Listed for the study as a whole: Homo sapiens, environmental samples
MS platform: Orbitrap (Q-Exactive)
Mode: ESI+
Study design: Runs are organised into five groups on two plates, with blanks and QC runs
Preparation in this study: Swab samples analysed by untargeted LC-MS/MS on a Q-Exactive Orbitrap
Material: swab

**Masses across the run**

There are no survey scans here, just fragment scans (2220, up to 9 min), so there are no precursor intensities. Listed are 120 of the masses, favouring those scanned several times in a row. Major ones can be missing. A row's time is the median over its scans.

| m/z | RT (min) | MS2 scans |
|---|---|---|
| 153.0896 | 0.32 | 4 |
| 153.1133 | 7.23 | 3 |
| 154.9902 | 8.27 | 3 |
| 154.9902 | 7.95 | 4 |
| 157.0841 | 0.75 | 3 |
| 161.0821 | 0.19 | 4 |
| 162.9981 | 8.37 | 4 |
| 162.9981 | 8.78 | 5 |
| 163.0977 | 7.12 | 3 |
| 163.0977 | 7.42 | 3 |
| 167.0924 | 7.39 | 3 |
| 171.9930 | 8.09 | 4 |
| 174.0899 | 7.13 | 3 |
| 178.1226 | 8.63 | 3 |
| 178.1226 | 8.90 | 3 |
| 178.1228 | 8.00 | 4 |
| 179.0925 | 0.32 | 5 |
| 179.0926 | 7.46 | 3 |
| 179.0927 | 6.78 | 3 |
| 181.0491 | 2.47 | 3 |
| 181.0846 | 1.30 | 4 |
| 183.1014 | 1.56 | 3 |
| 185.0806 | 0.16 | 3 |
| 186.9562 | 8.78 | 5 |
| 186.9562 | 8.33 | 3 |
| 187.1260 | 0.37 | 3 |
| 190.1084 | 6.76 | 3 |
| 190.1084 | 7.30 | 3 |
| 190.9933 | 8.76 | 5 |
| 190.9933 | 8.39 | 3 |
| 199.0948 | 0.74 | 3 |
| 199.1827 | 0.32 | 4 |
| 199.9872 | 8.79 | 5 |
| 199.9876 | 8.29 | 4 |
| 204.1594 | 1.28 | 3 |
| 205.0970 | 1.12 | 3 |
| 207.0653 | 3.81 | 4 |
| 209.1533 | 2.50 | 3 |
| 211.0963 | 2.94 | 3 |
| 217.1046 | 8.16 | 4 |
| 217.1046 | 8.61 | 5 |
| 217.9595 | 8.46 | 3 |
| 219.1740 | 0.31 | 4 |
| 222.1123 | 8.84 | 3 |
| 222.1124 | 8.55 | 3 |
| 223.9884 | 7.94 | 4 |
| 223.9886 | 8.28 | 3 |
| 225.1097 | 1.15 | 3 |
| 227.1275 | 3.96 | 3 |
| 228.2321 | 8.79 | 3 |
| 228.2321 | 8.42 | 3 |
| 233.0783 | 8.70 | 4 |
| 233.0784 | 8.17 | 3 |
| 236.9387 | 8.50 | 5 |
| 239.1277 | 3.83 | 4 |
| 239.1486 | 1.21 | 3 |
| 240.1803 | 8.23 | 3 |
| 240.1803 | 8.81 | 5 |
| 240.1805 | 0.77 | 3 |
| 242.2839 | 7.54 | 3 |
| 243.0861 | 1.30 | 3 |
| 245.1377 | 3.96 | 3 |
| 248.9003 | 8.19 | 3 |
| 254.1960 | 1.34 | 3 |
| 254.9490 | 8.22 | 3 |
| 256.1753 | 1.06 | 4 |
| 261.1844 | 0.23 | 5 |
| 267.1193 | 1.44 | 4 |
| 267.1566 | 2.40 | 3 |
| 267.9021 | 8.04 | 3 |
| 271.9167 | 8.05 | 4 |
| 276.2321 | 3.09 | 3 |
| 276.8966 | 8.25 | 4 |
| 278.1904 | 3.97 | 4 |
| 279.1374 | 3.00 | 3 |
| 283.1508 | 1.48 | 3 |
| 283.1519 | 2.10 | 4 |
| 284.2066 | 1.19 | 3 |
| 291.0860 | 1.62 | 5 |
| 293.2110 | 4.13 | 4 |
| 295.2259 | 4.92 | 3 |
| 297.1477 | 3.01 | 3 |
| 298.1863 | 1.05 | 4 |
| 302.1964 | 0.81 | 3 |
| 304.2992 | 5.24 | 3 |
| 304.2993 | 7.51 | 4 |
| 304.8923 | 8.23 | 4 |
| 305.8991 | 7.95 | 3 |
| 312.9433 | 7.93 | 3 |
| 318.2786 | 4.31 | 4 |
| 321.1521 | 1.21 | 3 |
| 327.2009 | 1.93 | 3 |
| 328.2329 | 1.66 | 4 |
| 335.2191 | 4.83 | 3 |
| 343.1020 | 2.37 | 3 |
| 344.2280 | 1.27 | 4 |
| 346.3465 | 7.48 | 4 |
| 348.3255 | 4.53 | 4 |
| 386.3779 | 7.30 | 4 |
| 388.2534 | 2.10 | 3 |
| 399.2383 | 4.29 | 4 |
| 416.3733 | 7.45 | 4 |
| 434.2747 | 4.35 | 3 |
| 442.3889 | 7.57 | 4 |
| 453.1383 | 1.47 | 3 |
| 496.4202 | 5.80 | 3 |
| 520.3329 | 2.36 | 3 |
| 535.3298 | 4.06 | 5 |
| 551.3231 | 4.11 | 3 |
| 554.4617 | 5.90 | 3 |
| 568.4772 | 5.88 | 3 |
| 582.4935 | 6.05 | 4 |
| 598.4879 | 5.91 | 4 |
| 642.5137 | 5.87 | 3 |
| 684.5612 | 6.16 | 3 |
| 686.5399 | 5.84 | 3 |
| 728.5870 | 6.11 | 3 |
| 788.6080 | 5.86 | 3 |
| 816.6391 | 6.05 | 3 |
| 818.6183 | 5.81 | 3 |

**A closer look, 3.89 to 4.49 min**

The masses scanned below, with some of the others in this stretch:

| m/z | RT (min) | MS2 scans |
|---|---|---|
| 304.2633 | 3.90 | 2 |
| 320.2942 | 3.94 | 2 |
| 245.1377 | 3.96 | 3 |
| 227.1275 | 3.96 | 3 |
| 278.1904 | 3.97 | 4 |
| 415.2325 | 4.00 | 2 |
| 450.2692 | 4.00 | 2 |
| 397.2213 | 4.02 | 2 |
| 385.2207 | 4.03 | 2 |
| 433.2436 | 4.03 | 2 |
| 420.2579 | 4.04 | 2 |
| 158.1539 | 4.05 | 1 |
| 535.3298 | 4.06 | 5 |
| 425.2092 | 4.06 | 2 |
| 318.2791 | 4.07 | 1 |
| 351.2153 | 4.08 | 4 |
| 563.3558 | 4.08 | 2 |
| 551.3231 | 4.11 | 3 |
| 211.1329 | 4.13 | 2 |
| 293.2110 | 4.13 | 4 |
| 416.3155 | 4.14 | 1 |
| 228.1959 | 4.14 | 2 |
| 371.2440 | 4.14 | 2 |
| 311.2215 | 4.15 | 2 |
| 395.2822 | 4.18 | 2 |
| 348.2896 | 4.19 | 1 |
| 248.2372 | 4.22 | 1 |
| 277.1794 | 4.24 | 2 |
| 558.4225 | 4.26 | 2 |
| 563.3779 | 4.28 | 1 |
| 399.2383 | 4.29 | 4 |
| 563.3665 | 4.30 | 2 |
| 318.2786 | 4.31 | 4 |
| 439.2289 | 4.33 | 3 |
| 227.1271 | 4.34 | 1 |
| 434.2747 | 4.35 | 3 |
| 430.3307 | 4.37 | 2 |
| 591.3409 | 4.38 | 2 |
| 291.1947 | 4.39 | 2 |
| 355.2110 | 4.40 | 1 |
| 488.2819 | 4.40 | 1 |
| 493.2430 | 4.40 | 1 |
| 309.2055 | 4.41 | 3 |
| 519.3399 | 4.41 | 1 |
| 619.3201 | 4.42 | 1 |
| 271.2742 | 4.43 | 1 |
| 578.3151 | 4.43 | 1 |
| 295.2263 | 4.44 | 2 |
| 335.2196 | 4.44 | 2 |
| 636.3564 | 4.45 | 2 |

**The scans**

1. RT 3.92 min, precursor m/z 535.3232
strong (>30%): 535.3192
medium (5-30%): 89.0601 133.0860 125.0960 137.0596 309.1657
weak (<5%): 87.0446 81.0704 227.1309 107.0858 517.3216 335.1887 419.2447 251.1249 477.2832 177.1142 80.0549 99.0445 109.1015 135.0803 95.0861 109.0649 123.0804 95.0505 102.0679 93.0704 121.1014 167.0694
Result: Fragments with one fitting formula: 135.0803 C9H11O+, 125.0960 C8H13O+, 123.0804 C8H11O+, 121.1014 C9H13+, 109.1015 C8H13+, 109.0649 C7H9O+, 107.0858 C8H11+, 99.0445 C5H7O2+, 95.0861 C7H11+, 93.0704 C7H9+, 89.0601 C4H9O2+, 87.0446 C4H7O2+, 81.0704 C6H9+. No confident formula. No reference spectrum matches.

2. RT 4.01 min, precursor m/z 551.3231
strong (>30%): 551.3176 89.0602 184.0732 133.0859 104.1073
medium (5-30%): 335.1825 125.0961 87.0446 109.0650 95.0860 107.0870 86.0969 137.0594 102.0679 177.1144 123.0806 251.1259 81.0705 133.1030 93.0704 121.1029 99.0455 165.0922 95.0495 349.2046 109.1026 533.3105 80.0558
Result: Fragments with one fitting formula: 125.0961 C8H13O+, 123.0806 C8H11O+, 109.0650 C7H9O+, 104.1073 C5H14NO+, 95.0860 C7H11+, 95.0495 C6H7O+, 93.0704 C7H9+, 89.0602 C4H9O2+, 87.0446 C4H7O2+, 86.0969 C5H12N+, 81.0705 C6H9+. No confident formula. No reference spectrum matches.

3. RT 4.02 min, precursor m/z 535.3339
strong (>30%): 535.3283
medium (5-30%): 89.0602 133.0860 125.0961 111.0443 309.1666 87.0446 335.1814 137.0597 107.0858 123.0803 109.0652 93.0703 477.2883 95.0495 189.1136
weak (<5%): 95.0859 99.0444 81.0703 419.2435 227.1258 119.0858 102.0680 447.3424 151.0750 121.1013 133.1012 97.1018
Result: Fragments with one fitting formula: 125.0961 C8H13O+, 123.0803 C8H11O+, 121.1013 C9H13+, 119.0858 C9H11+, 111.0443 C6H7O2+, 109.0652 C7H9O+, 107.0858 C8H11+, 99.0444 C5H7O2+, 97.1018 C7H13+, 95.0859 C7H11+, 95.0495 C6H7O+, 93.0703 C7H9+, 89.0602 C4H9O2+, 87.0446 C4H7O2+, 81.0703 C6H9+. No confident formula. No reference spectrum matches.

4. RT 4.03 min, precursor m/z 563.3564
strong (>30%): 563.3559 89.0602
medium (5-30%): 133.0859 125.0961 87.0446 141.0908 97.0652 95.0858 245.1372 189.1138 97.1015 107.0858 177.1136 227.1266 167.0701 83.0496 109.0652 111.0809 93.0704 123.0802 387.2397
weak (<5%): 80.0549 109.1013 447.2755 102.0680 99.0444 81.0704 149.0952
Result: Tentative composition C30H52NaO8+. Another ion of the same compound would help confirm this. Confidence 0.77.
Fragment ions: 81.0704 C6H9+; 83.0496 C5H7O+; 87.0446 C4H7O2+; 93.0704 C7H9+; 95.0858 C7H11+; 97.0652 C6H9O+; 97.1015 C7H13+; 99.0444 C5H7O2+; 107.0858 C8H11+; 109.0652 C7H9O+; 109.1013 C8H13+; 111.0809 C7H11O+; 123.0802 C8H11O+; 125.0961 C8H13O+; 141.0908 C8H13O2+; 149.0952 C10H13O+; 167.0701 C9H11O3+; 245.1372 C10H22NaO5+; 387.2397 C20H35O7+; 563.3559 C30H52NaO8+ (precursor)

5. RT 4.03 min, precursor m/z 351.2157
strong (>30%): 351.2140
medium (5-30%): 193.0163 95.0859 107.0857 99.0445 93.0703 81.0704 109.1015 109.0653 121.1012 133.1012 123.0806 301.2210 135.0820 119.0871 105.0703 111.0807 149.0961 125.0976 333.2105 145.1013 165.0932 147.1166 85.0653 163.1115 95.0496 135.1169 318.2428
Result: Fragments with one fitting formula: 149.0961 C10H13O+, 147.1166 C11H15+, 145.1013 C11H13+, 135.1169 C10H15+, 123.0806 C8H11O+, 121.1012 C9H13+, 111.0807 C7H11O+, 109.1015 C8H13+, 109.0653 C7H9O+, 107.0857 C8H11+, 105.0703 C8H9+, 99.0445 C5H7O2+, 95.0859 C7H11+, 95.0496 C6H7O+, 93.0703 C7H9+, 85.0653 C5H9O+, 81.0704 C6H9+. No confident formula. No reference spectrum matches.

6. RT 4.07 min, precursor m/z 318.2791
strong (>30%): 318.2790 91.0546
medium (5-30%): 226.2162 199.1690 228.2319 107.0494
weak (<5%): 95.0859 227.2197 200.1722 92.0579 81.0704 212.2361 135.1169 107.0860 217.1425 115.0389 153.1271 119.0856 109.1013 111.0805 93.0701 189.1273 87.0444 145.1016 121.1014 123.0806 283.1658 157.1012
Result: Tentative composition C21H36NO+. Confidence 0.80.
Fragment ions: 81.0704 C6H9+; 91.0546 C7H7+; 95.0859 C7H11+; 107.0494 C7H7O+; 107.0860 C8H11+; 135.1169 C10H15+; 226.2162 C14H28NO+ loss of C7H8; 228.2319 C14H30NO+ loss of C7H6; 318.2790 C21H36NO+ (precursor)

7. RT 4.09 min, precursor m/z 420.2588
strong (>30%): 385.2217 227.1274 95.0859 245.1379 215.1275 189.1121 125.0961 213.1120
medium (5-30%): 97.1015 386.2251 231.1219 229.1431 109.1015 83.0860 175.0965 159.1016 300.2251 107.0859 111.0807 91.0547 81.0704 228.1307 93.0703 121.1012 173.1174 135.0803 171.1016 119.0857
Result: Tentative composition C20H38NO8+.
Fragment ions: 81.0704 C6H9+; 83.0860 C6H11+; 91.0547 C7H7+; 93.0703 C7H9+; 95.0859 C7H11+; 97.1015 C7H13+; 107.0859 C8H11+; 109.1015 C8H13+; 111.0807 C7H11O+; 119.0857 C9H11+; 121.1012 C9H13+; 125.0961 C8H13O+; 135.0803 C9H11O+; 159.1016 C8H15O3+; 171.1016 C9H15O3+; 173.1174 C9H17O3+; 175.0965 C8H15O4+; 189.1121 C9H17O4+; 213.1120 C11H17O4+; 215.1275 C11H19O4+; 227.1274 C12H19O4+; 229.1431 C12H21O4+; 231.1219 C11H19O5+; 245.1379 C12H21O5+; 385.2217 C20H33O7+ loss of H2O + NH3

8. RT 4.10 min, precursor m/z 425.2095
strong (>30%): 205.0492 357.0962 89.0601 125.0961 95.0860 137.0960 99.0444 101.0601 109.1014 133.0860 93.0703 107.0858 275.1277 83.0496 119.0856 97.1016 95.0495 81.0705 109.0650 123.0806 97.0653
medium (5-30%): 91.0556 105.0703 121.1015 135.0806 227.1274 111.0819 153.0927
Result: Fragments with one fitting formula: 137.0960 C9H13O+, 135.0806 C9H11O+, 125.0961 C8H13O+, 123.0806 C8H11O+, 121.1015 C9H13+, 119.0856 C9H11+, 109.1014 C8H13+, 109.0650 C7H9O+, 107.0858 C8H11+, 105.0703 C8H9+, 101.0601 C5H9O2+, 99.0444 C5H7O2+, 97.1016 C7H13+, 97.0653 C6H9O+, 95.0860 C7H11+, 95.0495 C6H7O+, 93.0703 C7H9+, 89.0601 C4H9O2+, 83.0496 C5H7O+, 81.0705 C6H9+. No confident formula. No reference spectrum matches.

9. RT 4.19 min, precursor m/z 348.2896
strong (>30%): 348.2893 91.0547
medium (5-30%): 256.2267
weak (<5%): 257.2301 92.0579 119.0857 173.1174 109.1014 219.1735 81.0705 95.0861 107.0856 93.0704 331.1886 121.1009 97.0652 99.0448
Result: Composition C22H38NO2+; not identified further. Confidence 1.00.
Fragment ions: 91.0547 C7H7+; 119.0857 C9H11+; 256.2267 C15H30NO2+ loss of C7H8; 348.2893 C22H38NO2+ (precursor)

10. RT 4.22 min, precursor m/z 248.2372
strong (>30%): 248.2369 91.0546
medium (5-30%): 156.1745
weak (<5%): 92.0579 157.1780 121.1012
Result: Composition C17H30N+; not identified further. Confidence 1.00.
Fragment ions: 91.0546 C7H7+; 156.1745 C10H22N+ loss of C7H8; 248.2369 C17H30N+ (precursor)

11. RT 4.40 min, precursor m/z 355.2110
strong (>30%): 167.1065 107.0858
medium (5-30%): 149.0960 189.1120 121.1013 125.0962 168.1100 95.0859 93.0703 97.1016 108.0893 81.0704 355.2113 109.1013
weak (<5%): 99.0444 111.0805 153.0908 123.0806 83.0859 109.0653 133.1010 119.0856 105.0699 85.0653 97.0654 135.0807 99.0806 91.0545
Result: Ion C19H31O6+, likely [M+H]+ of C19H30O6; structure open. Confidence 0.87.
Fragment ions: 81.0704 C6H9+; 83.0859 C6H11+; 93.0703 C7H9+; 95.0859 C7H11+; 97.1016 C7H13+; 99.0444 C5H7O2+; 107.0858 C8H11+; 109.0653 C7H9O+; 109.1013 C8H13+; 111.0805 C7H11O+; 121.1013 C9H13+; 123.0806 C8H11O+; 125.0962 C8H13O+; 149.0960 C10H13O+; 153.0908 C9H13O2+; 167.1065 C10H15O2+; 189.1120 C9H17O4+; 355.2113 C19H31O6+ (precursor)

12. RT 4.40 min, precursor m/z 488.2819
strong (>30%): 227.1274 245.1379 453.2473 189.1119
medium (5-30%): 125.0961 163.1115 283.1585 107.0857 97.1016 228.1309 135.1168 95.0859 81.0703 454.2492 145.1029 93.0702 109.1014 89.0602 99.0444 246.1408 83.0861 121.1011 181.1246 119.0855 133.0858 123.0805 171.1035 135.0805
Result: Precursor loses H2O + NH3 to 453.2473. Fragments with one fitting formula: 135.1168 C10H15+, 135.0805 C9H11O+, 125.0961 C8H13O+, 123.0805 C8H11O+, 121.1011 C9H13+, 119.0855 C9H11+, 109.1014 C8H13+, 107.0857 C8H11+, 99.0444 C5H7O2+, 97.1016 C7H13+, 95.0859 C7H11+, 93.0702 C7H9+, 89.0602 C4H9O2+, 83.0861 C6H11+, 81.0703 C6H9+. No confident formula. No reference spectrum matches.

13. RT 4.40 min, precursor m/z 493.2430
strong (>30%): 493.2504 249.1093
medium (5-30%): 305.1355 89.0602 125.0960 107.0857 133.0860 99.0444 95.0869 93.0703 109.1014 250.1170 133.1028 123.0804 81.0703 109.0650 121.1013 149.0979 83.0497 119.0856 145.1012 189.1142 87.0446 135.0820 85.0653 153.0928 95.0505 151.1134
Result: Fragments with one fitting formula: 145.1012 C11H13+, 125.0960 C8H13O+, 123.0804 C8H11O+, 121.1013 C9H13+, 119.0856 C9H11+, 109.1014 C8H13+, 109.0650 C7H9O+, 107.0857 C8H11+, 99.0444 C5H7O2+, 93.0703 C7H9+, 89.0602 C4H9O2+, 87.0446 C4H7O2+, 85.0653 C5H9O+, 83.0497 C5H7O+, 81.0703 C6H9+. No confident formula. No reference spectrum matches.

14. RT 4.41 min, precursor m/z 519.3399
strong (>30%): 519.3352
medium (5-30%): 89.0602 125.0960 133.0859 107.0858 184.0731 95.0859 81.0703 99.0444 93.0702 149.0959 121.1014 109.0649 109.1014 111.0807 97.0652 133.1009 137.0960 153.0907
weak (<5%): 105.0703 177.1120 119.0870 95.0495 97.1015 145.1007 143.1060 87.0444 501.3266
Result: Fragments with one fitting formula: 145.1007 C11H13+, 137.0960 C9H13O+, 125.0960 C8H13O+, 121.1014 C9H13+, 111.0807 C7H11O+, 109.1014 C8H13+, 109.0649 C7H9O+, 107.0858 C8H11+, 105.0703 C8H9+, 99.0444 C5H7O2+, 97.1015 C7H13+, 97.0652 C6H9O+, 95.0859 C7H11+, 95.0495 C6H7O+, 93.0702 C7H9+, 89.0602 C4H9O2+, 87.0444 C4H7O2+, 81.0703 C6H9+. Candidate ion formulas, none certain: C29H47N2O6+ 0.32. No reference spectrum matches.

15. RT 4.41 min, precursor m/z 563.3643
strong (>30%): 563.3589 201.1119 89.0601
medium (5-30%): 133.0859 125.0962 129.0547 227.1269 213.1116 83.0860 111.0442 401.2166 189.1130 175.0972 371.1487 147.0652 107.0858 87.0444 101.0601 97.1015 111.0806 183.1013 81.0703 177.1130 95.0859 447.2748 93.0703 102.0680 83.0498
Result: Fragments with one fitting formula: 129.0547 C6H9O3+, 125.0962 C8H13O+, 111.0806 C7H11O+, 111.0442 C6H7O2+, 107.0858 C8H11+, 101.0601 C5H9O2+, 97.1015 C7H13+, 95.0859 C7H11+, 93.0703 C7H9+, 89.0601 C4H9O2+, 87.0444 C4H7O2+, 83.0860 C6H11+, 83.0498 C5H7O+, 81.0703 C6H9+. No confident formula. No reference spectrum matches.

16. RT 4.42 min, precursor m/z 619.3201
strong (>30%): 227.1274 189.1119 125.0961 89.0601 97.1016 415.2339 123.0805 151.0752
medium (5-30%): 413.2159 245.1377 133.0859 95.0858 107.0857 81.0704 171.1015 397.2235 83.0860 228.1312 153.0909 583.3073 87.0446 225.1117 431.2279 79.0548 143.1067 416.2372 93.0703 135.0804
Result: Fragments with one fitting formula: 143.1067 C8H15O2+, 135.0804 C9H11O+, 125.0961 C8H13O+, 123.0805 C8H11O+, 107.0857 C8H11+, 97.1016 C7H13+, 95.0858 C7H11+, 93.0703 C7H9+, 89.0601 C4H9O2+, 87.0446 C4H7O2+, 83.0860 C6H11+, 81.0704 C6H9+, 79.0548 C6H7+. Candidate ion formulas, none certain: C30H48N2NaO10+ 0.14. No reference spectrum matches.

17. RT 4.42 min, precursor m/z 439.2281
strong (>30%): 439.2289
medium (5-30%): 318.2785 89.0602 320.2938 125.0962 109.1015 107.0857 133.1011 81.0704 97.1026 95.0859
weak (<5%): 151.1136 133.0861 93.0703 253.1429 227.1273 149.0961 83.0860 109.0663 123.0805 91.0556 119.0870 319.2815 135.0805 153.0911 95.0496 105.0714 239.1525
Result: Tentative composition C21H36NaO8+. This scan alone may not settle the call. Confidence 0.51.
Fragment ions: 81.0704 C6H9+; 83.0860 C6H11+; 89.0602 C4H9O2+; 93.0703 C7H9+; 95.0496 C6H7O+; 95.0859 C7H11+; 107.0857 C8H11+; 109.1015 C8H13+; 123.0805 C8H11O+; 125.0962 C8H13O+; 135.0805 C9H11O+; 149.0961 C10H13O+; 153.0911 C9H13O2+; 227.1273 C12H19O4+; 253.1429 C14H21O4+; 439.2289 C21H36NaO8+ (precursor)

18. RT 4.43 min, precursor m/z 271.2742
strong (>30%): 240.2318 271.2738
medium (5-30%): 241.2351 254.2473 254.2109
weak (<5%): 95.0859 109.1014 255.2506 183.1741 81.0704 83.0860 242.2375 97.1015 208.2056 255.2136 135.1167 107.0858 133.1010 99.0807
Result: [M+H]+ of C16H34N2O; a weak lead is N-[3-(methylamino)propyl]dodecanamide, CCCCCCCCCCCC(=O)NCCCNC or something close to it. Confidence 0.65.
Fragment ions: 240.2318 C15H30NO+ loss of CH5N; 254.2473 C16H32NO+ loss of NH3; 271.2738 C16H35N2O+ (precursor)

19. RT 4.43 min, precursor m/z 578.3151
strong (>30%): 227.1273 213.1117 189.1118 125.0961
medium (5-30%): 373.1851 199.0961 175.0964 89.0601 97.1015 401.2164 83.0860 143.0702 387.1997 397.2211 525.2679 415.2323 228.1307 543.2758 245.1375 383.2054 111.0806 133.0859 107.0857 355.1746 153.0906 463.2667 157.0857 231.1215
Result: Tentative composition C27H48NO12+.
Fragment ions: 83.0860 C6H11+; 89.0601 C4H9O2+; 97.1015 C7H13+; 107.0857 C8H11+; 111.0806 C7H11O+; 125.0961 C8H13O+; 143.0702 C7H11O3+; 153.0906 C9H13O2+; 157.0857 C8H13O3+; 175.0964 C8H15O4+; 189.1118 C9H17O4+; 199.0961 C10H15O4+; 213.1117 C11H17O4+; 227.1273 C12H19O4+; 245.1375 C12H21O5+; 355.1746 C18H27O7+; 373.1851 C18H29O8+; 383.2054 C20H31O7+; 397.2211 C21H33O7+; 401.2164 C20H33O8+; 415.2323 C21H35O8+; 525.2679 C27H41O10+ loss of 2 H2O + NH3

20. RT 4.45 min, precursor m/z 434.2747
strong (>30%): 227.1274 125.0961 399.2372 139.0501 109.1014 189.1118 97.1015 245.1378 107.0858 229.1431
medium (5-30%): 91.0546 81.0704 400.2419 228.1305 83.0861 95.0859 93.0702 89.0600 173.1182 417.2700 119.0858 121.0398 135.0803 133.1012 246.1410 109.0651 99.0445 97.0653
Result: Ion C21H40NO8+, likely [M+NH4]+ of C21H36O8; structure open. Confidence 0.96.
Fragment ions: 81.0704 C6H9+; 83.0861 C6H11+; 89.0600 C4H9O2+; 91.0546 C7H7+; 93.0702 C7H9+; 95.0859 C7H11+; 97.0653 C6H9O+; 97.1015 C7H13+; 99.0445 C5H7O2+; 107.0858 C8H11+; 109.0651 C7H9O+; 109.1014 C8H13+; 119.0858 C9H11+; 125.0961 C8H13O+; 135.0803 C9H11O+; 173.1182 C9H17O3+; 189.1118 C9H17O4+; 227.1274 C12H19O4+; 229.1431 C12H21O4+; 245.1378 C12H21O5+; 399.2372 C21H35O7+ loss of H2O + NH3

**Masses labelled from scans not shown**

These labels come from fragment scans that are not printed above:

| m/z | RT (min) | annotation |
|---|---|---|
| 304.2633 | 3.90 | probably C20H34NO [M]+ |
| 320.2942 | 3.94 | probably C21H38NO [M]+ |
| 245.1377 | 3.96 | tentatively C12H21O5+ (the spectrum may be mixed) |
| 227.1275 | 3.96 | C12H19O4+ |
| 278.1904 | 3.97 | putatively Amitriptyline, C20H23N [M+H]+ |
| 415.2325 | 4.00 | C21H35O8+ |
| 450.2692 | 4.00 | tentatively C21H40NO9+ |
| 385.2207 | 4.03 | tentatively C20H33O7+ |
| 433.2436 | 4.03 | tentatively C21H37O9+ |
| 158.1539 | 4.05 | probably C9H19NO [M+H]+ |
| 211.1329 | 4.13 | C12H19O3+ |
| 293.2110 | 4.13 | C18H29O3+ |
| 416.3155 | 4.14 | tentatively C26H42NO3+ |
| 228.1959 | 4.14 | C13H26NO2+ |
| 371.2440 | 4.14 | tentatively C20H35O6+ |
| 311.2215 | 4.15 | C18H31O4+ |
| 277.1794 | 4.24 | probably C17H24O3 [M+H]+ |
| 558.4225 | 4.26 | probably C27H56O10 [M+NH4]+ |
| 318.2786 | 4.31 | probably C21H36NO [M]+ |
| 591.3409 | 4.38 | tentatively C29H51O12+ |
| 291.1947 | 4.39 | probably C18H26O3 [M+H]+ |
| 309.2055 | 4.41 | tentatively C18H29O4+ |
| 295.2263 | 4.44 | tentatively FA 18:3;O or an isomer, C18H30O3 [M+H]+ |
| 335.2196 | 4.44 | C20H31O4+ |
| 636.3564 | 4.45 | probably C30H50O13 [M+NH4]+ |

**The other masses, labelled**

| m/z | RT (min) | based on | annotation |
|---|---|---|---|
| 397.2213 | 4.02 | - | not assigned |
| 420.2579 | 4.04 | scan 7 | tentatively C20H38NO8+ |
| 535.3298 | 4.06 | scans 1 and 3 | not assigned |
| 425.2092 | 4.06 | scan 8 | not assigned |
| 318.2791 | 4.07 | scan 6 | tentatively C21H36NO+ |
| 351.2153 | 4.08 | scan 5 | not assigned |
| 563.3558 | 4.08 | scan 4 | tentatively C30H52NaO8+ |
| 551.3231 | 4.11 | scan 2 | not assigned |
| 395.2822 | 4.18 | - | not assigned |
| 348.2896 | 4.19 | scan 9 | C22H38NO2+ |
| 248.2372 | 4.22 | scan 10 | C17H30N+ |
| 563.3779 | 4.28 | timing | probably [M+Na]+ of the molecule that gives 558.4225 (C27H56O10) |
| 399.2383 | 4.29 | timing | probably [M+H-H2O]+ of the molecule that gives 434.2747 (C21H36O8) |
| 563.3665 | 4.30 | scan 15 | not assigned |
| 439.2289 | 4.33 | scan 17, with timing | probably [M+Na]+ of the molecule that gives 434.2747 (C21H36O8) |
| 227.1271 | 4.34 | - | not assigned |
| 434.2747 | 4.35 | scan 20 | probably C21H36O8 [M+NH4]+ |
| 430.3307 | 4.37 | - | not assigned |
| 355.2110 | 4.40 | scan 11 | probably C19H30O6 [M+H]+ |
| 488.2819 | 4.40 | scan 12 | not assigned |
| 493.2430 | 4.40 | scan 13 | not assigned |
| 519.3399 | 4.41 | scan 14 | not assigned |
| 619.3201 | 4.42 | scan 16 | not assigned |
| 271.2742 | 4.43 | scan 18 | tentatively N-[3-(methylamino)propyl]dodecanamide or an isomer, C16H34N2O [M+H]+, usually a lab contaminant |
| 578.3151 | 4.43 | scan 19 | tentatively C27H48NO12+ |

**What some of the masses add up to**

- At 4.26 min, 2 masses probably come from one molecule, C27H56O10: 558.4225 [M+NH4]+ and 563.3779 [M+Na]+.
- At 4.35 min, 3 masses probably come from one molecule, C21H36O8: 434.2747 [M+NH4]+, 439.2289 [M+Na]+ and 399.2383 [M+H-H2O]+.